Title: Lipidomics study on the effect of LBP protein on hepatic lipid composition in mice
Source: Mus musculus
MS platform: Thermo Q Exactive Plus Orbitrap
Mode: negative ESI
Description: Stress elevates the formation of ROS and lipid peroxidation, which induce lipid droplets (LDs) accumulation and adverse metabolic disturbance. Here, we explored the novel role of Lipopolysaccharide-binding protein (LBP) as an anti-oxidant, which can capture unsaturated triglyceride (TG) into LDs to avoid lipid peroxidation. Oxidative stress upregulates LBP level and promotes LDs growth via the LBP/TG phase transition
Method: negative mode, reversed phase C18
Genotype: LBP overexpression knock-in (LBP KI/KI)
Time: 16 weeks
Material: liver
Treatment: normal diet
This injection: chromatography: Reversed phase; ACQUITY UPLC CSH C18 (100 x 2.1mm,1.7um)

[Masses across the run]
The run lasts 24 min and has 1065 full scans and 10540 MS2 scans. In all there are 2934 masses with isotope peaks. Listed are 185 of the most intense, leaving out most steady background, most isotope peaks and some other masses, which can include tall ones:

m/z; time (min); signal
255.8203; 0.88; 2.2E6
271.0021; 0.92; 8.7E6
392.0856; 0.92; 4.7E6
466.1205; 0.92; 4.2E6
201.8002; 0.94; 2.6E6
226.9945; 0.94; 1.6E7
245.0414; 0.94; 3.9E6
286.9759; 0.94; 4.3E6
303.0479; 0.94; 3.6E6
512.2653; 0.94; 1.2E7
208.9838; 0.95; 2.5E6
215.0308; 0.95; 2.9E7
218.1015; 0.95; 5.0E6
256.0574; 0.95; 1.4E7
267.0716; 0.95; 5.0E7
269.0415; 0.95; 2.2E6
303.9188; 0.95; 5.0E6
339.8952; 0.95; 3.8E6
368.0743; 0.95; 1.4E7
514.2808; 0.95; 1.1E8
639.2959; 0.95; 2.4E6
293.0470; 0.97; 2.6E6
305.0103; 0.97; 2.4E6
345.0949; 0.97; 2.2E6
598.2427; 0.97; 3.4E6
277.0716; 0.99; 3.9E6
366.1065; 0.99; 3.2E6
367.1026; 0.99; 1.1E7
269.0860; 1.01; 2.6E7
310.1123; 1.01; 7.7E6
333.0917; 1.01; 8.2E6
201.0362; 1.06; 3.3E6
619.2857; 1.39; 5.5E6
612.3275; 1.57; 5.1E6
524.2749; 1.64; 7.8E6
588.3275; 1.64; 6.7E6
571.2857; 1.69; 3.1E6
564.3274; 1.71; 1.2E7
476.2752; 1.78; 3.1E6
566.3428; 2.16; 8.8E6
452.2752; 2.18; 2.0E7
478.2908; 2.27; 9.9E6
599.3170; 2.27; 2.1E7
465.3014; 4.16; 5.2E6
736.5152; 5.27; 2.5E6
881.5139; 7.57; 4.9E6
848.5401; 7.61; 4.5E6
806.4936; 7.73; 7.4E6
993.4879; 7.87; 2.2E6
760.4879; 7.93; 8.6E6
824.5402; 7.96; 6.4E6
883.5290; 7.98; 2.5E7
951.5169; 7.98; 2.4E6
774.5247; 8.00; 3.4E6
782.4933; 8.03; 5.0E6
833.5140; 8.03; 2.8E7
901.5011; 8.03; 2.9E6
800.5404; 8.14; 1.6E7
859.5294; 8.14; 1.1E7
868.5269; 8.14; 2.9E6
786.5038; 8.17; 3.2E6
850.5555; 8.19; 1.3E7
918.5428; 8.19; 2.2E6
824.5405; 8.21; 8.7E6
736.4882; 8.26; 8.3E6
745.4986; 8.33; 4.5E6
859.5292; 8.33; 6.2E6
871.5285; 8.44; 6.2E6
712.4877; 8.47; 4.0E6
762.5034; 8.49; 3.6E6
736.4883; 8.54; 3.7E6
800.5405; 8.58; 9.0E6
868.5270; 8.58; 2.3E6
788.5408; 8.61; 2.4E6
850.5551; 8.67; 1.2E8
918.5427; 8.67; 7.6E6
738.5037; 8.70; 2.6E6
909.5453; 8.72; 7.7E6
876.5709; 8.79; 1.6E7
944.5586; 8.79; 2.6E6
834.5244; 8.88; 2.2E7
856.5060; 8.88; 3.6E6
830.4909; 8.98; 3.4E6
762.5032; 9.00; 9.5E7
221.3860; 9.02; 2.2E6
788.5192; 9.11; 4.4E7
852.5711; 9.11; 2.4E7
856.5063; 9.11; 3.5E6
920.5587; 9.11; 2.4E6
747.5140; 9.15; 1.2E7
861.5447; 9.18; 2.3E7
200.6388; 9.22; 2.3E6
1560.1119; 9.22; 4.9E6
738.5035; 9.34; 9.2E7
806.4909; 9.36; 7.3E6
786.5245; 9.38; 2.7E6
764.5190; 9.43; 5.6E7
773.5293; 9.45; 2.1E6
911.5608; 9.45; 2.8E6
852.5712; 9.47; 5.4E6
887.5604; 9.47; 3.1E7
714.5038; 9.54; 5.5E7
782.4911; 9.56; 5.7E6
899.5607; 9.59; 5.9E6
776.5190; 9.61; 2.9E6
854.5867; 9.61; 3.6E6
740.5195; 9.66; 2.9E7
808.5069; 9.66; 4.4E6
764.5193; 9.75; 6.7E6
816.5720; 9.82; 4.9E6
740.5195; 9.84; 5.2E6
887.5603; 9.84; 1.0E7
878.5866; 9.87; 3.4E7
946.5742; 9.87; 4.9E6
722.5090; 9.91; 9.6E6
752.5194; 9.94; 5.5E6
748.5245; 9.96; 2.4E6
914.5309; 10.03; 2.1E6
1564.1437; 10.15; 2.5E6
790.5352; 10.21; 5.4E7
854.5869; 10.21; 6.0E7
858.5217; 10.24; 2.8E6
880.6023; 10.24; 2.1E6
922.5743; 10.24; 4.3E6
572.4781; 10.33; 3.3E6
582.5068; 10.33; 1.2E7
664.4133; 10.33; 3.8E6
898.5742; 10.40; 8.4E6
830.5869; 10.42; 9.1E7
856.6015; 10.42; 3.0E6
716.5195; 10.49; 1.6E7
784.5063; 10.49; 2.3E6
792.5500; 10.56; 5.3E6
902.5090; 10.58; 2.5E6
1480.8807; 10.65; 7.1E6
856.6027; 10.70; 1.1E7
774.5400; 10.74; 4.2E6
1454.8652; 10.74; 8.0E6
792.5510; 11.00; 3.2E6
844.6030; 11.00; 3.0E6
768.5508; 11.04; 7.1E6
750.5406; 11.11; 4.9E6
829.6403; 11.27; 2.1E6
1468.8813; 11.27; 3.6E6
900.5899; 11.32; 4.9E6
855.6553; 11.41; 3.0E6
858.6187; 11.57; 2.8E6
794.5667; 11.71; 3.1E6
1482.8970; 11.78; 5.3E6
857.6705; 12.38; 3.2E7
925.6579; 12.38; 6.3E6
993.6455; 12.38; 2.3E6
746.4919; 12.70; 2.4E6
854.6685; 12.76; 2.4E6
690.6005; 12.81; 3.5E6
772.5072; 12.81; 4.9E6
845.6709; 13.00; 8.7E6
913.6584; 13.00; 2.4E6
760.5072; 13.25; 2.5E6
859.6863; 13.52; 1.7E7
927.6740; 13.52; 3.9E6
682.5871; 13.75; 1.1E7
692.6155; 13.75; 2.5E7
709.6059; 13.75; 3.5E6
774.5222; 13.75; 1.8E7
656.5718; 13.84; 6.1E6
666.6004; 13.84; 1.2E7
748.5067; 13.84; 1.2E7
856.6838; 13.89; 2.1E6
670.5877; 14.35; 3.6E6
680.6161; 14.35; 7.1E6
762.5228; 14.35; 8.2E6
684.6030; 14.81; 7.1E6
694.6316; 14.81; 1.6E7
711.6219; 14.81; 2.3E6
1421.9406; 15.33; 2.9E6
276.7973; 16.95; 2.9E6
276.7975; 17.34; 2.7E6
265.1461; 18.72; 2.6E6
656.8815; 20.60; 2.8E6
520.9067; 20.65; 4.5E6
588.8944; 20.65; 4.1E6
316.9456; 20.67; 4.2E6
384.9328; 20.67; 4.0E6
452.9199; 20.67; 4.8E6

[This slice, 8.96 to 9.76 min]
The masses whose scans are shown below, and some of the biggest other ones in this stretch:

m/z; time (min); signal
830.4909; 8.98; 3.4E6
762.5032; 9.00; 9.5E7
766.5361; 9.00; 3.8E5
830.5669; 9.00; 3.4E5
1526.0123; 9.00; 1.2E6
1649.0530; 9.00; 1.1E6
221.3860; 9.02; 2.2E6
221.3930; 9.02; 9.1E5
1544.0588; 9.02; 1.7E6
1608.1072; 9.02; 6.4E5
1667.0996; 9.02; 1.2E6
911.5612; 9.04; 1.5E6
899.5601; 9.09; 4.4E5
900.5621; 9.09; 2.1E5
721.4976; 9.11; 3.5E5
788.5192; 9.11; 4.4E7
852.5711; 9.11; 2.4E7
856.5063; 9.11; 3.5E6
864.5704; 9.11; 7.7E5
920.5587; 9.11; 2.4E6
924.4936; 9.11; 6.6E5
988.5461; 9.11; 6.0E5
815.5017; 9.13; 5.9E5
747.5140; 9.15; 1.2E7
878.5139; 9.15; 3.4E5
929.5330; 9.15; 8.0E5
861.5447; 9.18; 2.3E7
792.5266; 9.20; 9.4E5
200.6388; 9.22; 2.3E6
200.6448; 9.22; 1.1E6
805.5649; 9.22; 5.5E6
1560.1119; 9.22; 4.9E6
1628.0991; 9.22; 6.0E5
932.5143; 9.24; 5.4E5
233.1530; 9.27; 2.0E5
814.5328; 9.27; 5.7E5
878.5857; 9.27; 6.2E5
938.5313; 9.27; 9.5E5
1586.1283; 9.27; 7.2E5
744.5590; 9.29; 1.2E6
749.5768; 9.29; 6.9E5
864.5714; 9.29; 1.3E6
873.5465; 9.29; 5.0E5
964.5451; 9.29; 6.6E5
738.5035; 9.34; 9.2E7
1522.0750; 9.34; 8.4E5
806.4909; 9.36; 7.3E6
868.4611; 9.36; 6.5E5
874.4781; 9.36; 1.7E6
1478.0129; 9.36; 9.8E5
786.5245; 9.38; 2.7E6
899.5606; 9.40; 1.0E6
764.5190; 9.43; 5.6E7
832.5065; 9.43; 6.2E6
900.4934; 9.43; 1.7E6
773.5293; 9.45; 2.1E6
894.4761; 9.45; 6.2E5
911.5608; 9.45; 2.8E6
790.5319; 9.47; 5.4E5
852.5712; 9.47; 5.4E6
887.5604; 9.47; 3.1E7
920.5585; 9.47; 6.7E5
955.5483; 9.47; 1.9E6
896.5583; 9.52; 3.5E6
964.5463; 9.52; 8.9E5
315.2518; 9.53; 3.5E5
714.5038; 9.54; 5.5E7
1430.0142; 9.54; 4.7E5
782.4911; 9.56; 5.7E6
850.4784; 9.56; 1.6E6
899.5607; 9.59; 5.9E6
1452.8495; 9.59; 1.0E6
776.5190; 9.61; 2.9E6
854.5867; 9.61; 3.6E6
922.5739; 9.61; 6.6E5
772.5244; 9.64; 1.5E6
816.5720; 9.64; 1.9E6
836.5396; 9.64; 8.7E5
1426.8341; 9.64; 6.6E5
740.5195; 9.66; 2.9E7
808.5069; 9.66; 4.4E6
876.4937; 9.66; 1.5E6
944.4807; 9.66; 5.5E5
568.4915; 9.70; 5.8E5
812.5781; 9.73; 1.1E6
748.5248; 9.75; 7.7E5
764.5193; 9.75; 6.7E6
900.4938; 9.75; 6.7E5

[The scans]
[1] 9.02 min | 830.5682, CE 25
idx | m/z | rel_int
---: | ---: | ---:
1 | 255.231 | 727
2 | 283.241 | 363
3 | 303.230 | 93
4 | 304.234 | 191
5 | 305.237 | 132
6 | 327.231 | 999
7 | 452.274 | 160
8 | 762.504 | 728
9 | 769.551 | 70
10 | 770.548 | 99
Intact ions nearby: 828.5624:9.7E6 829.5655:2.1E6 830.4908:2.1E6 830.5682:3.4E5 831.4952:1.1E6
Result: A weak lead: PC 40:7, C48H82NO8P, [M-H]-. Another ion of the same compound would help confirm this. (p = 0.66) The spectrum may be mixed.
Fragment ions:
255.231: C16H31O2-
283.241: C21H31-
303.230: C20H31O2-
327.231: C22H31O2-
452.274: C21H43NO7P-
762.504: C43H73NO8P- (C5H8 lost)
769.551: C47H78O6P- (CH3NO2 lost)

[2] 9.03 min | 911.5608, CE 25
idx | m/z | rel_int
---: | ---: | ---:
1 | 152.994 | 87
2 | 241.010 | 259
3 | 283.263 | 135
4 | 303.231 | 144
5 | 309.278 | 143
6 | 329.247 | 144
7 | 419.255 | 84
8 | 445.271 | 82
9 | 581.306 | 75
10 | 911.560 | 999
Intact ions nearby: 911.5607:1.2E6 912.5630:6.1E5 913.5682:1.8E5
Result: Fragments are those of a phosphatidylinositol. Mass fits PI 40:5, C49H85O13P, as [M-H]-.
Fragment ions:
152.994: C3H6O5P-
241.010: C6H10O8P-
283.263: C18H35O2-
303.231: C20H31O2-
309.278: C20H37O2-
329.247: C22H33O2-
445.271: C30H37O3-
581.306: C27H50O11P-
911.560: C49H84O13P- precursor

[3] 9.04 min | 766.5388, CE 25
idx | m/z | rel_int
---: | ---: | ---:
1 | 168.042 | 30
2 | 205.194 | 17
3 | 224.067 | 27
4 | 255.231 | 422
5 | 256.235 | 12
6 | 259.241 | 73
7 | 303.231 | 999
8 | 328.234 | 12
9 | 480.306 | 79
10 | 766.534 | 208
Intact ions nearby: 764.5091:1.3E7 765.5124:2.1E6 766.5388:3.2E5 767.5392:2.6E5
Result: The ion is C43H77NO8P-. (p = 1.00). Class: Glycerophospholipids.
Fragment ions:
255.231: C16H31O2-
259.241: C19H31-
303.231: C20H31O2-
480.306: C23H47NO7P-
766.534: C43H77NO8P- precursor

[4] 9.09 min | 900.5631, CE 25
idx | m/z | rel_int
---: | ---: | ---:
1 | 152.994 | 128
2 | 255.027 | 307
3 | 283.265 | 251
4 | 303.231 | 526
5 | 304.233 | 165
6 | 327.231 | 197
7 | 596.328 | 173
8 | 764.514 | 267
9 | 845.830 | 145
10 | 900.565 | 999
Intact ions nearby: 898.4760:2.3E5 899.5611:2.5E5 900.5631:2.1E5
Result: Probably PI 39:4, C48H85O13P, as [M-H]-. What was isolated is the M+1 isotope of that ion. (p = 0.88)

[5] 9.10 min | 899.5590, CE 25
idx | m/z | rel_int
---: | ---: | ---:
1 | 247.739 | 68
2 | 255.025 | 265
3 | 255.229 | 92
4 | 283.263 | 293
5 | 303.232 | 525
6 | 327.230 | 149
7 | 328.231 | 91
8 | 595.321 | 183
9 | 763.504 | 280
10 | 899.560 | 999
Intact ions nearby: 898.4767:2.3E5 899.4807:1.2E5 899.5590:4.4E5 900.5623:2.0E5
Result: The ion is C48H84O13P-. (p = 0.94).
Fragment ions:
255.025: C7H12O8P-
303.232: C20H31O2-
327.230: C22H31O2-
595.321: C28H52O11P-
899.560: C48H84O13P- precursor

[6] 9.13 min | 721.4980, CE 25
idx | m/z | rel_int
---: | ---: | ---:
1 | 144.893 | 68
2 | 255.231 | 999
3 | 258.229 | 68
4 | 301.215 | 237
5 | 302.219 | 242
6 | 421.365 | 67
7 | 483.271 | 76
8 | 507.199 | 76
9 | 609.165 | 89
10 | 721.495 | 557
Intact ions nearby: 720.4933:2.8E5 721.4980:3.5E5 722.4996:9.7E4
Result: No confident formula. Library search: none.

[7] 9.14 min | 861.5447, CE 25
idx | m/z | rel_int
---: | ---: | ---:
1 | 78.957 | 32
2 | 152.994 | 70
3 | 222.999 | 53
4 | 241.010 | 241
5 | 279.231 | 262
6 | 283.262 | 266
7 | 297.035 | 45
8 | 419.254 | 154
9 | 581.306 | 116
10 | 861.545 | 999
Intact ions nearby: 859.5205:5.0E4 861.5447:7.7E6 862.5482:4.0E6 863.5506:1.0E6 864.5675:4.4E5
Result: The fragments point to phosphatidylinositol: PI 18:0_18:2, C45H83O13P, [M-H]-. Double-bond positions are not determined.
Fragment ions:
152.994: C3H6O5P-
222.999: C6H8O7P-
241.010: C6H10O8P-
279.231: C18H31O2-
283.262: C18H35O2-
297.035: C9H14O9P-
419.254: C21H40O6P-
581.306: C27H50O11P-
861.545: C45H82O13P- precursor

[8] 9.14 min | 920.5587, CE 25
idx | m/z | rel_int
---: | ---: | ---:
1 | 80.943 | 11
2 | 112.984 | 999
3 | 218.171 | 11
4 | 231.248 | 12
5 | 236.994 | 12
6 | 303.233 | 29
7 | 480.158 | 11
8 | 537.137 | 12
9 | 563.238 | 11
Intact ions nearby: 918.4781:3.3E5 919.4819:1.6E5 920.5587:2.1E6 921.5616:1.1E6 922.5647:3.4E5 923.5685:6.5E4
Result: The ion is C48H84NNaO12P-. Another ion of the same compound would help confirm this. (p = 0.97).
Fragment ions:
112.984: C2H2NaO4-

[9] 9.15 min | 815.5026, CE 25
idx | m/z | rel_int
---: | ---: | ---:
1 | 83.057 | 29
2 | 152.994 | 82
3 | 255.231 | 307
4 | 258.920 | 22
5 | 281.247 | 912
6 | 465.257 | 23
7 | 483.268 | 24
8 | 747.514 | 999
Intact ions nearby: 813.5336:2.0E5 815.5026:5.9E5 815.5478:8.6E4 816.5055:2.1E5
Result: Best ion formula, uncertain: C41H77NaO12P-.
Fragment ions:
255.231: C16H31O2-
281.247: C18H33O2-
747.514: C40H76O10P- (CHNaO2 lost)

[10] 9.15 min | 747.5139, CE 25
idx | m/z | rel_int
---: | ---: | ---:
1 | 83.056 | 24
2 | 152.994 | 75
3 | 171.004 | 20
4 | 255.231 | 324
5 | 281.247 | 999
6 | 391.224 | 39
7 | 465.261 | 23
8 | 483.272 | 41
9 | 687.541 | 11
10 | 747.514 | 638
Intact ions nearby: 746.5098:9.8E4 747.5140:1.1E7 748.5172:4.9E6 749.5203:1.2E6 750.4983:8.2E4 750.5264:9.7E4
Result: Fragments are those of a phosphatidylglycerol (or its isomer BMP). Mass fits PG 16:0_18:1, C40H77O10P, as [M-H]-. Chain lengths come from the fragments; sn-positions and double-bond positions are open.
Fragment ions:
152.994: C3H6O5P-
255.231: C16H31O2-
281.247: C18H33O2-
747.514: C40H76O10P- precursor

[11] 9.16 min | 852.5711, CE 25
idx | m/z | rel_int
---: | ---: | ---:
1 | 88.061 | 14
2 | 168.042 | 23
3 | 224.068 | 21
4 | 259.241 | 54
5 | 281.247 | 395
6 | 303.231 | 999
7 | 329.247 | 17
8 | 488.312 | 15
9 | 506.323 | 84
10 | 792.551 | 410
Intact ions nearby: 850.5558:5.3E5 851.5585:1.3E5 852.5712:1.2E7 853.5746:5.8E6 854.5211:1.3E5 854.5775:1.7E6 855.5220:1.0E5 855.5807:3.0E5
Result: [M+HCOO]- of PC 18:1_20:4, C46H82NO8P (rule-based lipid annotation).
Fragment ions:
259.241: C19H31-
281.247: C18H33O2-
303.231: C20H31O2-
506.323: C25H49NO7P-
792.551: C45H79NO8P- (C2H4O2 lost)

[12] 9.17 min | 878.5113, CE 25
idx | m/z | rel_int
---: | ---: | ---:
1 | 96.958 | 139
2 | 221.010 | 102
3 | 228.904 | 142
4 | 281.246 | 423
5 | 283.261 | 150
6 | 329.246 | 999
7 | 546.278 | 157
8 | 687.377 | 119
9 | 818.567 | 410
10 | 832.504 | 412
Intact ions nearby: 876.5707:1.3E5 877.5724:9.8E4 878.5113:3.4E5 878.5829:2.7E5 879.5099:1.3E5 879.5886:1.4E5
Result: The ion is C45H76F3NO10P-. (p = 0.98). Class: Glycerophospholipids. Another ion of the same compound would help confirm this.
Fragment ions:
281.246: C18H33O2-
687.377: C36H58F2O8P-
832.504: C44H74F3NO8P- (CH2O2 lost)

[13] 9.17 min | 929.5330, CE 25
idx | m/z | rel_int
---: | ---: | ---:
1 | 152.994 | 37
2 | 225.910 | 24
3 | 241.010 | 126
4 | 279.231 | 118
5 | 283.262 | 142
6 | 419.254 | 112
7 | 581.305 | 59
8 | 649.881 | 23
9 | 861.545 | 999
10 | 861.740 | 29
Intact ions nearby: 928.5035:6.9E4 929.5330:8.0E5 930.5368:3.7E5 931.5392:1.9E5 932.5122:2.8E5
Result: Comes out with scan 7, and together they fit one molecule, C45H83O13P, as [M-H]- there and [M-H+HCOONa]- here. A weak lead: PI 36:2, C45H83O13P, [M-H+HCOONa]-. Another ion of the same compound would help confirm this. (p = 0.58).
Fragment ions:
279.231: C18H31O2-
283.262: C18H35O2-
861.545: C45H82O13P- (CHNaO2 lost)

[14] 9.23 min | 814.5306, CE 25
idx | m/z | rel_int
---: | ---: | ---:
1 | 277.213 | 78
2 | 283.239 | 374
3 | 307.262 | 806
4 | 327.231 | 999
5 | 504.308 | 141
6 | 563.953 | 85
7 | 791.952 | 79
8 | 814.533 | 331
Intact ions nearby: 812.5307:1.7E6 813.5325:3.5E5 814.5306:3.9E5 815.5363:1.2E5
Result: C47H77NO8P-; most likely C47H78NO8P as [M-H]-. No structure assigned. (p = 0.98).
Fragment ions:
307.262: C20H35O2-
327.231: C22H31O2-
504.308: C32H42NO4-
814.533: C47H77NO8P- precursor

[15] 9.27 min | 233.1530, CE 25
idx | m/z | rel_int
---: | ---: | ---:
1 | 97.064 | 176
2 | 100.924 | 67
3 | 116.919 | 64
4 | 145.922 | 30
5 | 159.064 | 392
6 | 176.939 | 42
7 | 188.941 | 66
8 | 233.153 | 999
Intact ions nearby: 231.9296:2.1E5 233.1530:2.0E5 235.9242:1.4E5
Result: Best ion formula, uncertain: C15H21O2-. Another ion of the same compound would help confirm this.

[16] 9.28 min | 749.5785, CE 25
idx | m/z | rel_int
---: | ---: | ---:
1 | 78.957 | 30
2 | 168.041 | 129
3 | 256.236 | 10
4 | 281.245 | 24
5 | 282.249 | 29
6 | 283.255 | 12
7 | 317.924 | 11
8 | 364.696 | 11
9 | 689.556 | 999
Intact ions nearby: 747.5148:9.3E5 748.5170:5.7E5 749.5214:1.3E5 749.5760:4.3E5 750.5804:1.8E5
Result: [M+HCOO]- of SM 34:0;O2, C39H81N2O6P (rule-based lipid annotation). Sum composition; the individual chains are not resolved.
Fragment ions:
168.041: C4H11NO4P-
689.556: C38H78N2O6P- (C2H4O2 lost)

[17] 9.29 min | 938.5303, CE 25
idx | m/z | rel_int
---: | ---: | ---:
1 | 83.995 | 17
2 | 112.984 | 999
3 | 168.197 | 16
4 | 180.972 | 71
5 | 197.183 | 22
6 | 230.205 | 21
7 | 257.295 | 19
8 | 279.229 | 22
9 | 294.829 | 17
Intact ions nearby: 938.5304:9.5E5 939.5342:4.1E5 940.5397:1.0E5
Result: Best ion formula, uncertain: C47H80F3NO12P-. Another ion of the same compound would help confirm this. (p = 0.52)

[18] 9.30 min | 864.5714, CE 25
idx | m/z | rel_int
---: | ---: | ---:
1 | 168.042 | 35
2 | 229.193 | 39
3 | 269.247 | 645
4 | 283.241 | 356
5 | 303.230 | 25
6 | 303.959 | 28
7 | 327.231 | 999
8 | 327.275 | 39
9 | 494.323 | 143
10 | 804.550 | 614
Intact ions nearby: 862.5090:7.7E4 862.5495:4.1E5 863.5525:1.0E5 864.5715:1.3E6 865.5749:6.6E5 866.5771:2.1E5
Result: phosphatidylcholine; PC 17:0_22:6; C47H82NO8P; [M+HCOO]-. Double-bond positions are not determined.
Fragment ions:
269.247: C17H33O2-
283.241: C21H31-
327.231: C22H31O2-
804.550: C46H79NO8P- (C2H4O2 lost)

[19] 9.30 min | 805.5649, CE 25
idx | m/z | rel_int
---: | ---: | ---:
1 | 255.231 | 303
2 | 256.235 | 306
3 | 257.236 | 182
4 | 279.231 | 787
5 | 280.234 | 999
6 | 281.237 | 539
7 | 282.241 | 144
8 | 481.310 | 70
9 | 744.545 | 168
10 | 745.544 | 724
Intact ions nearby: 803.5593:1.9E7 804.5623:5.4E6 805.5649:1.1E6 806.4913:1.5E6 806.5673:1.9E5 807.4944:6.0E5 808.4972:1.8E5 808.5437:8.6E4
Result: Mass differences fit C2H4O2 to 745.544. No confident formula. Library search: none.

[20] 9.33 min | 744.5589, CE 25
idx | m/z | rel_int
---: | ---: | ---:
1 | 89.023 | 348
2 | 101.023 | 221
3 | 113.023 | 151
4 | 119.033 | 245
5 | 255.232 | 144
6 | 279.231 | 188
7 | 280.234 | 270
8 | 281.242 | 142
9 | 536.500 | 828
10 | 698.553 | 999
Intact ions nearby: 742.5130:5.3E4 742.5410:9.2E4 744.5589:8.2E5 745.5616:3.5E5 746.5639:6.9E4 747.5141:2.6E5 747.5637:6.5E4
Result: The ion is C41H78NO10-. (p = 0.97).
Fragment ions:
89.023: C3H5O3-
101.023: C4H5O3-
113.023: C5H5O3-
279.231: C18H31O2-
536.500: C34H66NO3-
698.553: C40H76NO8- (CH2O2 lost)

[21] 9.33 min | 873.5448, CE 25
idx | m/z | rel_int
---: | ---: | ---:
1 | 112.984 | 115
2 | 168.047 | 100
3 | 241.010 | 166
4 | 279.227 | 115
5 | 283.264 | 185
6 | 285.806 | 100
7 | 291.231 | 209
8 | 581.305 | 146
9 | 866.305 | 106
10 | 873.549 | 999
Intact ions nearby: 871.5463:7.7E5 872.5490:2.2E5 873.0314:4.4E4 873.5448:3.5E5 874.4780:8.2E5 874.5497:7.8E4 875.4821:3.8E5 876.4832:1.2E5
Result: phosphatidylinositol; PI 18:0_19:3; C46H83O13P; [M-H]-. Chain lengths come from the fragments; sn-positions and double-bond positions are open.
Fragment ions:
241.010: C6H10O8P-
291.231: C19H31O2-
581.305: C27H50O11P-
873.549: C46H82O13P- precursor

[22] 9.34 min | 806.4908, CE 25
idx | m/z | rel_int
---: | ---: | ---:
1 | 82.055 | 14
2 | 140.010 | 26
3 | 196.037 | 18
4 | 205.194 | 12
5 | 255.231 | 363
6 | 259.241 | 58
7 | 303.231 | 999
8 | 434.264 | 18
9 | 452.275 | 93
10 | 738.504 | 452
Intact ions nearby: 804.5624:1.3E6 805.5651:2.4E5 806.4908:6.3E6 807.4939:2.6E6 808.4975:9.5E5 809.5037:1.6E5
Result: Lipid PE 36:4 (C41H74NO8P, [M-H+HCOONa]-); chains and positions are not fixed. Another ion of the same compound would help confirm this. (p = 0.92).
Fragment ions:
255.231: C16H31O2-
259.241: C19H31-
303.231: C20H31O2-
738.504: C41H73NO8P- (CHNaO2 lost)

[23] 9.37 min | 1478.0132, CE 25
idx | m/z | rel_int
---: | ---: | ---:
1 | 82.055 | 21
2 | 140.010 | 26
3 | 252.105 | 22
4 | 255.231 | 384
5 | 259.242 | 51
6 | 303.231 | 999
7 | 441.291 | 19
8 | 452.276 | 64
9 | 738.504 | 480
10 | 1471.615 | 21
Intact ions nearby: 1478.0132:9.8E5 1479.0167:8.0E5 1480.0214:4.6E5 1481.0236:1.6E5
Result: Appears at about the same time as scan 22, and the two masses fit one molecule, C41H74NO8P, as [M-H+HCOONa]- there and [2M-H]- here. So this ion is probably C82H147N2O16P2-.
Fragment ions:
255.231: C16H31O2-
259.242: C19H31-
303.231: C20H31O2-

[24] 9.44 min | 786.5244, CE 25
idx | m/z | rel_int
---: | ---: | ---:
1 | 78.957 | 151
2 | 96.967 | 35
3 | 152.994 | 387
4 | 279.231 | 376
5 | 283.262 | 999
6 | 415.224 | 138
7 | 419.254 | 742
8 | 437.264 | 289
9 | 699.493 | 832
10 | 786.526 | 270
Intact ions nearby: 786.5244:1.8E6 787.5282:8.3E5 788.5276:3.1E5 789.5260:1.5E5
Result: Level 3: PS 18:0_18:2 | C42H78NO10P | [M-H]-.
Fragment ions:
152.994: C3H6O5P-
279.231: C18H31O2-
283.262: C18H35O2-
415.224: C28H31O3-
419.254: C21H40O6P-
437.264: C21H42O7P-
699.493: C39H72O8P- (C3H5NO2 lost)
786.526: C42H77NO10P- precursor

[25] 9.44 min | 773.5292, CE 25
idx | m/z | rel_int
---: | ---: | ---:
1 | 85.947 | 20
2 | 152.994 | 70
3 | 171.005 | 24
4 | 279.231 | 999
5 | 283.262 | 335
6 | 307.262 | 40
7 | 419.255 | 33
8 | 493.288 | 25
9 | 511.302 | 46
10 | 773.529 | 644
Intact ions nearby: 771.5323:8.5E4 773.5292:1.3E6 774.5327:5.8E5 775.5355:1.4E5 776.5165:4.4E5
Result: [M-H]- of PG 18:0_18:2, C42H79O10P (rule-based lipid annotation). Chain lengths come from the fragments; sn-positions and double-bond positions are open.
Fragment ions:
152.994: C3H6O5P-
279.231: C18H31O2-
283.262: C18H35O2-
773.529: C42H78O10P- precursor

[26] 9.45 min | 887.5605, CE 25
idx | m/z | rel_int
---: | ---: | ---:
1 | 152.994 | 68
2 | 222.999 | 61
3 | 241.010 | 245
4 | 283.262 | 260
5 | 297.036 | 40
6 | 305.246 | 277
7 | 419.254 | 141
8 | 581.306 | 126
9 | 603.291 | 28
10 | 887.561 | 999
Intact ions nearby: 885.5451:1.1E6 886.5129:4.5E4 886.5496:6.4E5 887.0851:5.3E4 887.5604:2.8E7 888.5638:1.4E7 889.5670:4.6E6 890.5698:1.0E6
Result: The fragments point to phosphatidylinositol: PI 18:0_20:3, C47H85O13P, [M-H]-. Double-bond positions are not determined.
Fragment ions:
152.994: C3H6O5P-
222.999: C6H8O7P-
241.010: C6H10O8P-
283.262: C18H35O2-
297.036: C9H14O9P-
305.246: C20H33O2-
419.254: C21H40O6P-
581.306: C27H50O11P-
603.291: C29H48O11P-
887.561: C47H84O13P- precursor

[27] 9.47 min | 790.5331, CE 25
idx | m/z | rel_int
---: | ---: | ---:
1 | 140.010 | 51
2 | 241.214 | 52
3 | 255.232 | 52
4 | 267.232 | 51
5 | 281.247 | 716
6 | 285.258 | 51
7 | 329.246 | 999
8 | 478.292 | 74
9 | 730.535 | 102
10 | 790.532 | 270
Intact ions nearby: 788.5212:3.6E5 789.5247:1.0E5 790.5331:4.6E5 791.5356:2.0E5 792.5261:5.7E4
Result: Level 3: PE 18:1_22:5 | C45H78NO8P | [M-H]-. Double-bond positions are not determined.
Fragment ions:
255.232: C16H31O2-
267.232: C17H31O2-
281.247: C18H33O2-
329.246: C22H33O2-
478.292: C23H45NO7P-
790.532: C45H77NO8P- precursor

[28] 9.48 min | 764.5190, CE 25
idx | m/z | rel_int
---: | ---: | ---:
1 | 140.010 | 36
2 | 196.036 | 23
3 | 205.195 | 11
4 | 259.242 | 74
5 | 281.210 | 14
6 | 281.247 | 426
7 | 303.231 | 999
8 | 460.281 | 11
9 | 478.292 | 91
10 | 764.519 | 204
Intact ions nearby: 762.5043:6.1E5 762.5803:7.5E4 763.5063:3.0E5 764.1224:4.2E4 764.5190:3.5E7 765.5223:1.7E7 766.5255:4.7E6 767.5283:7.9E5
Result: phosphatidylethanolamine; PE 18:1_20:4; C43H76NO8P; [M-H]-. Double-bond positions are not determined.
Fragment ions:
259.242: C19H31-
281.247: C18H33O2-
303.231: C20H31O2-
478.292: C23H45NO7P-
764.519: C43H75NO8P- precursor

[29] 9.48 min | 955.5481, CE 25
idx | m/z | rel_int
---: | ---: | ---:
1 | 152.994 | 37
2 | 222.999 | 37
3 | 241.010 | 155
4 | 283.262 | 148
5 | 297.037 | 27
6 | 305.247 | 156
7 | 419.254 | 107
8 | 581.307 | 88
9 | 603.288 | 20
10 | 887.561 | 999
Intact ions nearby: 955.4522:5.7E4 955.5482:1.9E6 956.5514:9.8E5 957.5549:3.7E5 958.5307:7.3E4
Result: Elutes with scan 26, and together they fit one molecule, C47H85O13P, as [M-H]- there and [M-H+HCOONa]- here. Lipid PI 38:3 (C47H85O13P, [M-H+HCOONa]-); chains and positions are not fixed. Another ion of the same compound would help confirm this. (p = 0.92).
Fragment ions:
283.262: C18H35O2-
305.247: C20H33O2-
887.561: C47H84O13P- (CHNaO2 lost)

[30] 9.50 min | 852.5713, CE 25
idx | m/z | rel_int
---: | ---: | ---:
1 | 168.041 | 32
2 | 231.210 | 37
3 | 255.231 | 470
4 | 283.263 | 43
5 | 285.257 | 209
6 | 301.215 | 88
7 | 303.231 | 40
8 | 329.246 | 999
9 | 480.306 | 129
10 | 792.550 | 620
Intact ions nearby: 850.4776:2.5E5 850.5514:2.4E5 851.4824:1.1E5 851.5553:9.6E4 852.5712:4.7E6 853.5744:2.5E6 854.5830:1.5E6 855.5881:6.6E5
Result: PC 16:0_22:5, C46H82NO8P, [M+HCOO]-; phosphatidylcholine by its class-specific fragments. Chain lengths come from the fragments; sn-positions and double-bond positions are open.
Fragment ions:
255.231: C16H31O2-
283.263: C18H35O2-
285.257: C21H33-
301.215: C20H29O2-
329.246: C22H33O2-
480.306: C23H47NO7P-
792.550: C45H79NO8P- (C2H4O2 lost)

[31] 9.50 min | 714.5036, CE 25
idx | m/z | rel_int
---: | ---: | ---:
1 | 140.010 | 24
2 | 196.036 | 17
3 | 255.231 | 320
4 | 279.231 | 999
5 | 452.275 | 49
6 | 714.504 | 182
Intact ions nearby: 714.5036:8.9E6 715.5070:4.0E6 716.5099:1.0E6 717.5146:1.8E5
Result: Lipid: PE 16:0_18:2 (C39H74NO8P, [M-H]-). Chain lengths come from the fragments; sn-positions and double-bond positions are open.
Fragment ions:
255.231: C16H31O2-
279.231: C18H31O2-
452.275: C21H43NO7P-
714.504: C39H73NO8P- precursor

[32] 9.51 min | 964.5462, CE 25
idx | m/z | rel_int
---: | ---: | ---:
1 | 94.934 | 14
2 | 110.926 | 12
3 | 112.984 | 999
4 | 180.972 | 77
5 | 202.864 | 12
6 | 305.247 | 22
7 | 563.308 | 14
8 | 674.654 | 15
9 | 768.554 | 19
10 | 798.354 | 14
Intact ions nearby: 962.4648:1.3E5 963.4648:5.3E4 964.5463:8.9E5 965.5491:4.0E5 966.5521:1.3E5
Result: The ion is C49H82F3NO12P-. Another ion of the same compound would help confirm this. (p = 0.93)

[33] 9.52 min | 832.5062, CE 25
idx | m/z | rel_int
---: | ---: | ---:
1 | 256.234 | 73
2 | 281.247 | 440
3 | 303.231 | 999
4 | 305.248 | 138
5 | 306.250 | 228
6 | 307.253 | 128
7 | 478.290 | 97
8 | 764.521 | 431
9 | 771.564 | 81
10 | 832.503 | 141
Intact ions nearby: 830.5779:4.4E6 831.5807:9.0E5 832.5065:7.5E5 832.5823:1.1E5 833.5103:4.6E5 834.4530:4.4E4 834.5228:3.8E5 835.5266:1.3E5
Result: Elutes with scan 28, and the two masses fit one molecule, C43H76NO8P, as [M-H]- there and [M-H+HCOONa]- here. Probably PE 38:5, C43H76NO8P, as [M-H+HCOONa]-. Another ion of the same compound would help confirm this. (p = 0.90).
Fragment ions:
281.247: C18H33O2-
303.231: C20H31O2-
764.521: C43H75NO8P- (CHNaO2 lost)
832.503: C44H76NNaO10P- precursor

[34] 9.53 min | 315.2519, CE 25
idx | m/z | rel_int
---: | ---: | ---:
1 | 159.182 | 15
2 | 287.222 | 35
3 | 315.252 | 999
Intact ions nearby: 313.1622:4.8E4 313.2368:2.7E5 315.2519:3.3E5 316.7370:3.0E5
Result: The ion is C18H35O4-. A better scan would help confirm this.

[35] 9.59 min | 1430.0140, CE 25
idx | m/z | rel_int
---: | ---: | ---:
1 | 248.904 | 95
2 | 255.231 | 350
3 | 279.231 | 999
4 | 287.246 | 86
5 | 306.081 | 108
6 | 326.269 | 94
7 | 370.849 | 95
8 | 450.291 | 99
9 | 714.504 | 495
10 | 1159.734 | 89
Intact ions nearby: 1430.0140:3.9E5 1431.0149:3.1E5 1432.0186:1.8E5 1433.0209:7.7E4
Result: Elutes with scan 31, and together they fit one molecule, C39H74NO8P, as [M-H]- there and [2M-H]- here. So this ion is probably C78H147N2O16P2-.
Fragment ions:
255.231: C16H31O2-
279.231: C18H31O2-
306.081: C11H16NO9-
326.269: C19H36NO3-

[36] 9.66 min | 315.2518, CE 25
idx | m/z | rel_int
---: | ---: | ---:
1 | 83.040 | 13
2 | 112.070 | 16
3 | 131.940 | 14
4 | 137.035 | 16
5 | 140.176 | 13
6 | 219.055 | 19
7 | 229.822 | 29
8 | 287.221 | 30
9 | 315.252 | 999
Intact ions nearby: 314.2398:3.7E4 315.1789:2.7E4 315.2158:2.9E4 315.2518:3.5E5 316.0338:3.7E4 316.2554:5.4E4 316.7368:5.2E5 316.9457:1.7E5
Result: Best ion formula, uncertain: C18H35O4-.

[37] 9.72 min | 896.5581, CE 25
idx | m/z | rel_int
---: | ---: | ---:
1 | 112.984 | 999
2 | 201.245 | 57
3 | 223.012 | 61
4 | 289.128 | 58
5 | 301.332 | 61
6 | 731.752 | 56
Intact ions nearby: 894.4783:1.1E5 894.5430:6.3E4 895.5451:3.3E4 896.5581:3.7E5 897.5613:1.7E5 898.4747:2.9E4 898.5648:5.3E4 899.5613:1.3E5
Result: Best ion formula, uncertain: C48H83NO12P-. Another ion of the same compound would help confirm this. Much of the strong signal is not assigned to this ion.

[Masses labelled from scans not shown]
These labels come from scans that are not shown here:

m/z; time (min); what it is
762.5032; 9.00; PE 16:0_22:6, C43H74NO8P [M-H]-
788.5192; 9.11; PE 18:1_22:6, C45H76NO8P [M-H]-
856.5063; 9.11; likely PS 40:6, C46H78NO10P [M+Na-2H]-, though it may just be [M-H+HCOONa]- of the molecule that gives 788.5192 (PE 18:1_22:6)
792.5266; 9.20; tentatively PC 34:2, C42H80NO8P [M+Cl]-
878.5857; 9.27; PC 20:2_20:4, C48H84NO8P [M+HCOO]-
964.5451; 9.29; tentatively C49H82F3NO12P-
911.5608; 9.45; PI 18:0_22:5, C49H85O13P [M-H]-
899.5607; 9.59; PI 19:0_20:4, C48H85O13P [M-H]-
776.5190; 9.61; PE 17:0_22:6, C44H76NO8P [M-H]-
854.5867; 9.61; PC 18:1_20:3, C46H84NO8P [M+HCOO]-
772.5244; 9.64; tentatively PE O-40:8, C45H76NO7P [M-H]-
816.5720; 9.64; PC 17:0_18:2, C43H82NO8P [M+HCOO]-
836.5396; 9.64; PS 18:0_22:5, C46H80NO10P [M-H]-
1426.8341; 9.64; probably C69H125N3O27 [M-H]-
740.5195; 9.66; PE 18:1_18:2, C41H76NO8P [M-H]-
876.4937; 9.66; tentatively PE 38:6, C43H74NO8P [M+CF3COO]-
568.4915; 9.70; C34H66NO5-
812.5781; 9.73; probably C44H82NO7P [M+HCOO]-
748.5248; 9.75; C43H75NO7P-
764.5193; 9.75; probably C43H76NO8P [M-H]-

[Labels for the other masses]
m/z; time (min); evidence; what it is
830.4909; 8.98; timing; probably [M-H+HCOONa]- of the molecule that gives 762.5032 (PE 16:0_22:6)
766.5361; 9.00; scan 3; C43H77NO8P-
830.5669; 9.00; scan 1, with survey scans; probably an isotope peak of 826.5557, and not the ion that its scan alone suggests
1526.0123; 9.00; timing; probably [2M-H]- of the molecule that gives 762.5032 (PE 16:0_22:6)
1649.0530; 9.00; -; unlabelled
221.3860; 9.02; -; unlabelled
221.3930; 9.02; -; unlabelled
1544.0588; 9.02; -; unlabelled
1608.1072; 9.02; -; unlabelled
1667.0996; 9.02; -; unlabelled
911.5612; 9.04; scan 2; PI 40:5, C49H85O13P [M-H]-
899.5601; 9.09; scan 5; C48H84O13P-
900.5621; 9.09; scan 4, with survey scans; probably an isotope peak of 899.5601
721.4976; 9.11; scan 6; unlabelled
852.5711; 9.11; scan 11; PC 18:1_20:4, C46H82NO8P [M+HCOO]-
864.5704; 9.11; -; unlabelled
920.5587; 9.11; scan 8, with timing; probably [M+HCOO+HCOONa]- of the molecule that gives 852.5711 (PC 18:1_20:4)
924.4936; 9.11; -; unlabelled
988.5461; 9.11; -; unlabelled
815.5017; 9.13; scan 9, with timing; probably [M-H+HCOONa]- of the molecule that gives 747.5140 (PG 16:0_18:1 or its isomer BMP)
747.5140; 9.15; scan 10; PG 16:0_18:1 or its isomer BMP, C40H77O10P [M-H]-
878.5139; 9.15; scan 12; probably C45H76F3NO10P-
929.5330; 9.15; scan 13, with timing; probably [M-H+HCOONa]- of the molecule that gives 861.5447 (PI 18:0_18:2)
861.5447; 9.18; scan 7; PI 18:0_18:2, C45H83O13P [M-H]-
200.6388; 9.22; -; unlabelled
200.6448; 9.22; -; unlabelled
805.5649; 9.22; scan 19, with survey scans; probably an isotope peak of 802.5557
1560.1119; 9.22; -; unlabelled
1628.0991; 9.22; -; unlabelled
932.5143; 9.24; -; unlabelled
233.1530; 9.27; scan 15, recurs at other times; tentatively C15H21O2- (perhaps background, or a peak's tail)
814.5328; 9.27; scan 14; probably C47H78NO8P [M-H]-
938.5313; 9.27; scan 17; tentatively C47H80F3NO12P-
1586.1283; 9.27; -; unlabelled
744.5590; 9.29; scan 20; C41H78NO10-
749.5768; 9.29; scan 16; SM 34:0;O2, C39H81N2O6P [M+HCOO]-
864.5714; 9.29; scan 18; PC 17:0_22:6, C47H82NO8P [M+HCOO]-
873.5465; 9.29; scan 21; PI 18:0_19:3, C46H83O13P [M-H]-
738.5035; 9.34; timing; probably [M-H]- of the molecule that gives 806.4909 (likely PE 36:4)
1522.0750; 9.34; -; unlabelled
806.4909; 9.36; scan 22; likely PE 36:4, C41H74NO8P [M-H+HCOONa]-
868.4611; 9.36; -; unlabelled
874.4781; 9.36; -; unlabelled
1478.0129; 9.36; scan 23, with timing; probably [2M-H]- of the molecule that gives 806.4909 (likely PE 36:4)
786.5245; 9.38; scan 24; PS 18:0_18:2, C42H78NO10P [M-H]-
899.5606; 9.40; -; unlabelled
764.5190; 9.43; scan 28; PE 18:1_20:4, C43H76NO8P [M-H]-
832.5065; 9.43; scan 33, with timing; probably [M-H+HCOONa]- of the molecule that gives 764.5190 (PE 18:1_20:4)
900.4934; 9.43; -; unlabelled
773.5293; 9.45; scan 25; PG 18:0_18:2 or its isomer BMP, C42H79O10P [M-H]-
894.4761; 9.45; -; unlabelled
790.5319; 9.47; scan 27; PE 18:1_22:5, C45H78NO8P [M-H]-
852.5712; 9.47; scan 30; PC 16:0_22:5, C46H82NO8P [M+HCOO]-
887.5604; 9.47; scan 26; PI 18:0_20:3, C47H85O13P [M-H]-
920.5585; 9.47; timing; probably [M+HCOO+HCOONa]- of the molecule that gives 852.5712 (PC 16:0_22:5)
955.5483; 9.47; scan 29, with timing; probably [M-H+HCOONa]- of the molecule that gives 887.5604 (PI 18:0_20:3)
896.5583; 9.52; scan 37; tentatively C48H83NO12P- (the spectrum may be mixed)
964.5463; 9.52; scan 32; probably C49H82F3NO12P-
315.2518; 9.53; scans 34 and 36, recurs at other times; probably C18H35O4- (perhaps background, or a peak's tail)
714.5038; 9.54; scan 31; PE 16:0_18:2, C39H74NO8P [M-H]-
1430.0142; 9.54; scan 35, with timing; probably [2M-H]- of the molecule that gives 714.5038 (PE 16:0_18:2)
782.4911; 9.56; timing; probably [M-H+HCOONa]- of the molecule that gives 714.5038 (PE 16:0_18:2)
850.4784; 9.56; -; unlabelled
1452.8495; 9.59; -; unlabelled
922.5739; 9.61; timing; probably [M+HCOO+HCOONa]- of the molecule that gives 854.5867 (PC 18:1_20:3)
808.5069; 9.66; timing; probably [M-H+HCOONa]- of the molecule that gives 740.5195 (PE 18:1_18:2)
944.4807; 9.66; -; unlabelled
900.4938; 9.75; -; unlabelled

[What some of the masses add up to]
- At 9.00 min, 3 masses probably come from one molecule, PE 16:0_22:6 (C43H74NO8P): 762.5032 [M-H]-, 830.4909 [M-H+HCOONa]- and 1526.0123 [2M-H]-.
- At 9.11 min, 2 masses probably come from one molecule, PC 18:1_20:4 (C46H82NO8P): 852.5711 [M+HCOO]- and 920.5587 [M+HCOO+HCOONa]-.
- At 9.15 min, 2 masses probably come from one molecule, PG 16:0_18:1 or its isomer BMP (C40H77O10P): 747.5140 [M-H]- and 815.5017 [M-H+HCOONa]-.
- At 9.18 min, 2 masses probably come from one molecule, PI 18:0_18:2 (C45H83O13P): 861.5447 [M-H]- and 929.5330 [M-H+HCOONa]-.
- At 9.36 min, 3 masses probably come from one molecule, likely PE 36:4 (C41H74NO8P): 806.4909 [M-H+HCOONa]-, 738.5035 [M-H]- and 1478.0129 [2M-H]-.
- At 9.43 min, 2 masses probably come from one molecule, PE 18:1_20:4 (C43H76NO8P): 764.5190 [M-H]- and 832.5065 [M-H+HCOONa]-.
- At 9.47 min, 2 masses probably come from one molecule, PI 18:0_20:3 (C47H85O13P): 887.5604 [M-H]- and 955.5483 [M-H+HCOONa]-.
- At 9.47 min, 2 masses probably come from one molecule, PC 16:0_22:5 (C46H82NO8P): 852.5712 [M+HCOO]- and 920.5585 [M+HCOO+HCOONa]-.
- At 9.54 min, 3 masses probably come from one molecule, PE 16:0_18:2 (C39H74NO8P): 714.5038 [M-H]-, 782.4911 [M-H+HCOONa]- and 1430.0142 [2M-H]-.
- At 9.61 min, 2 masses probably come from one molecule, PC 18:1_20:3 (C46H84NO8P): 854.5867 [M+HCOO]- and 922.5739 [M+HCOO+HCOONa]-.
- At 9.66 min, 2 masses probably come from one molecule, PE 18:1_18:2 (C41H76NO8P): 740.5195 [M-H]- and 808.5069 [M-H+HCOONa]-.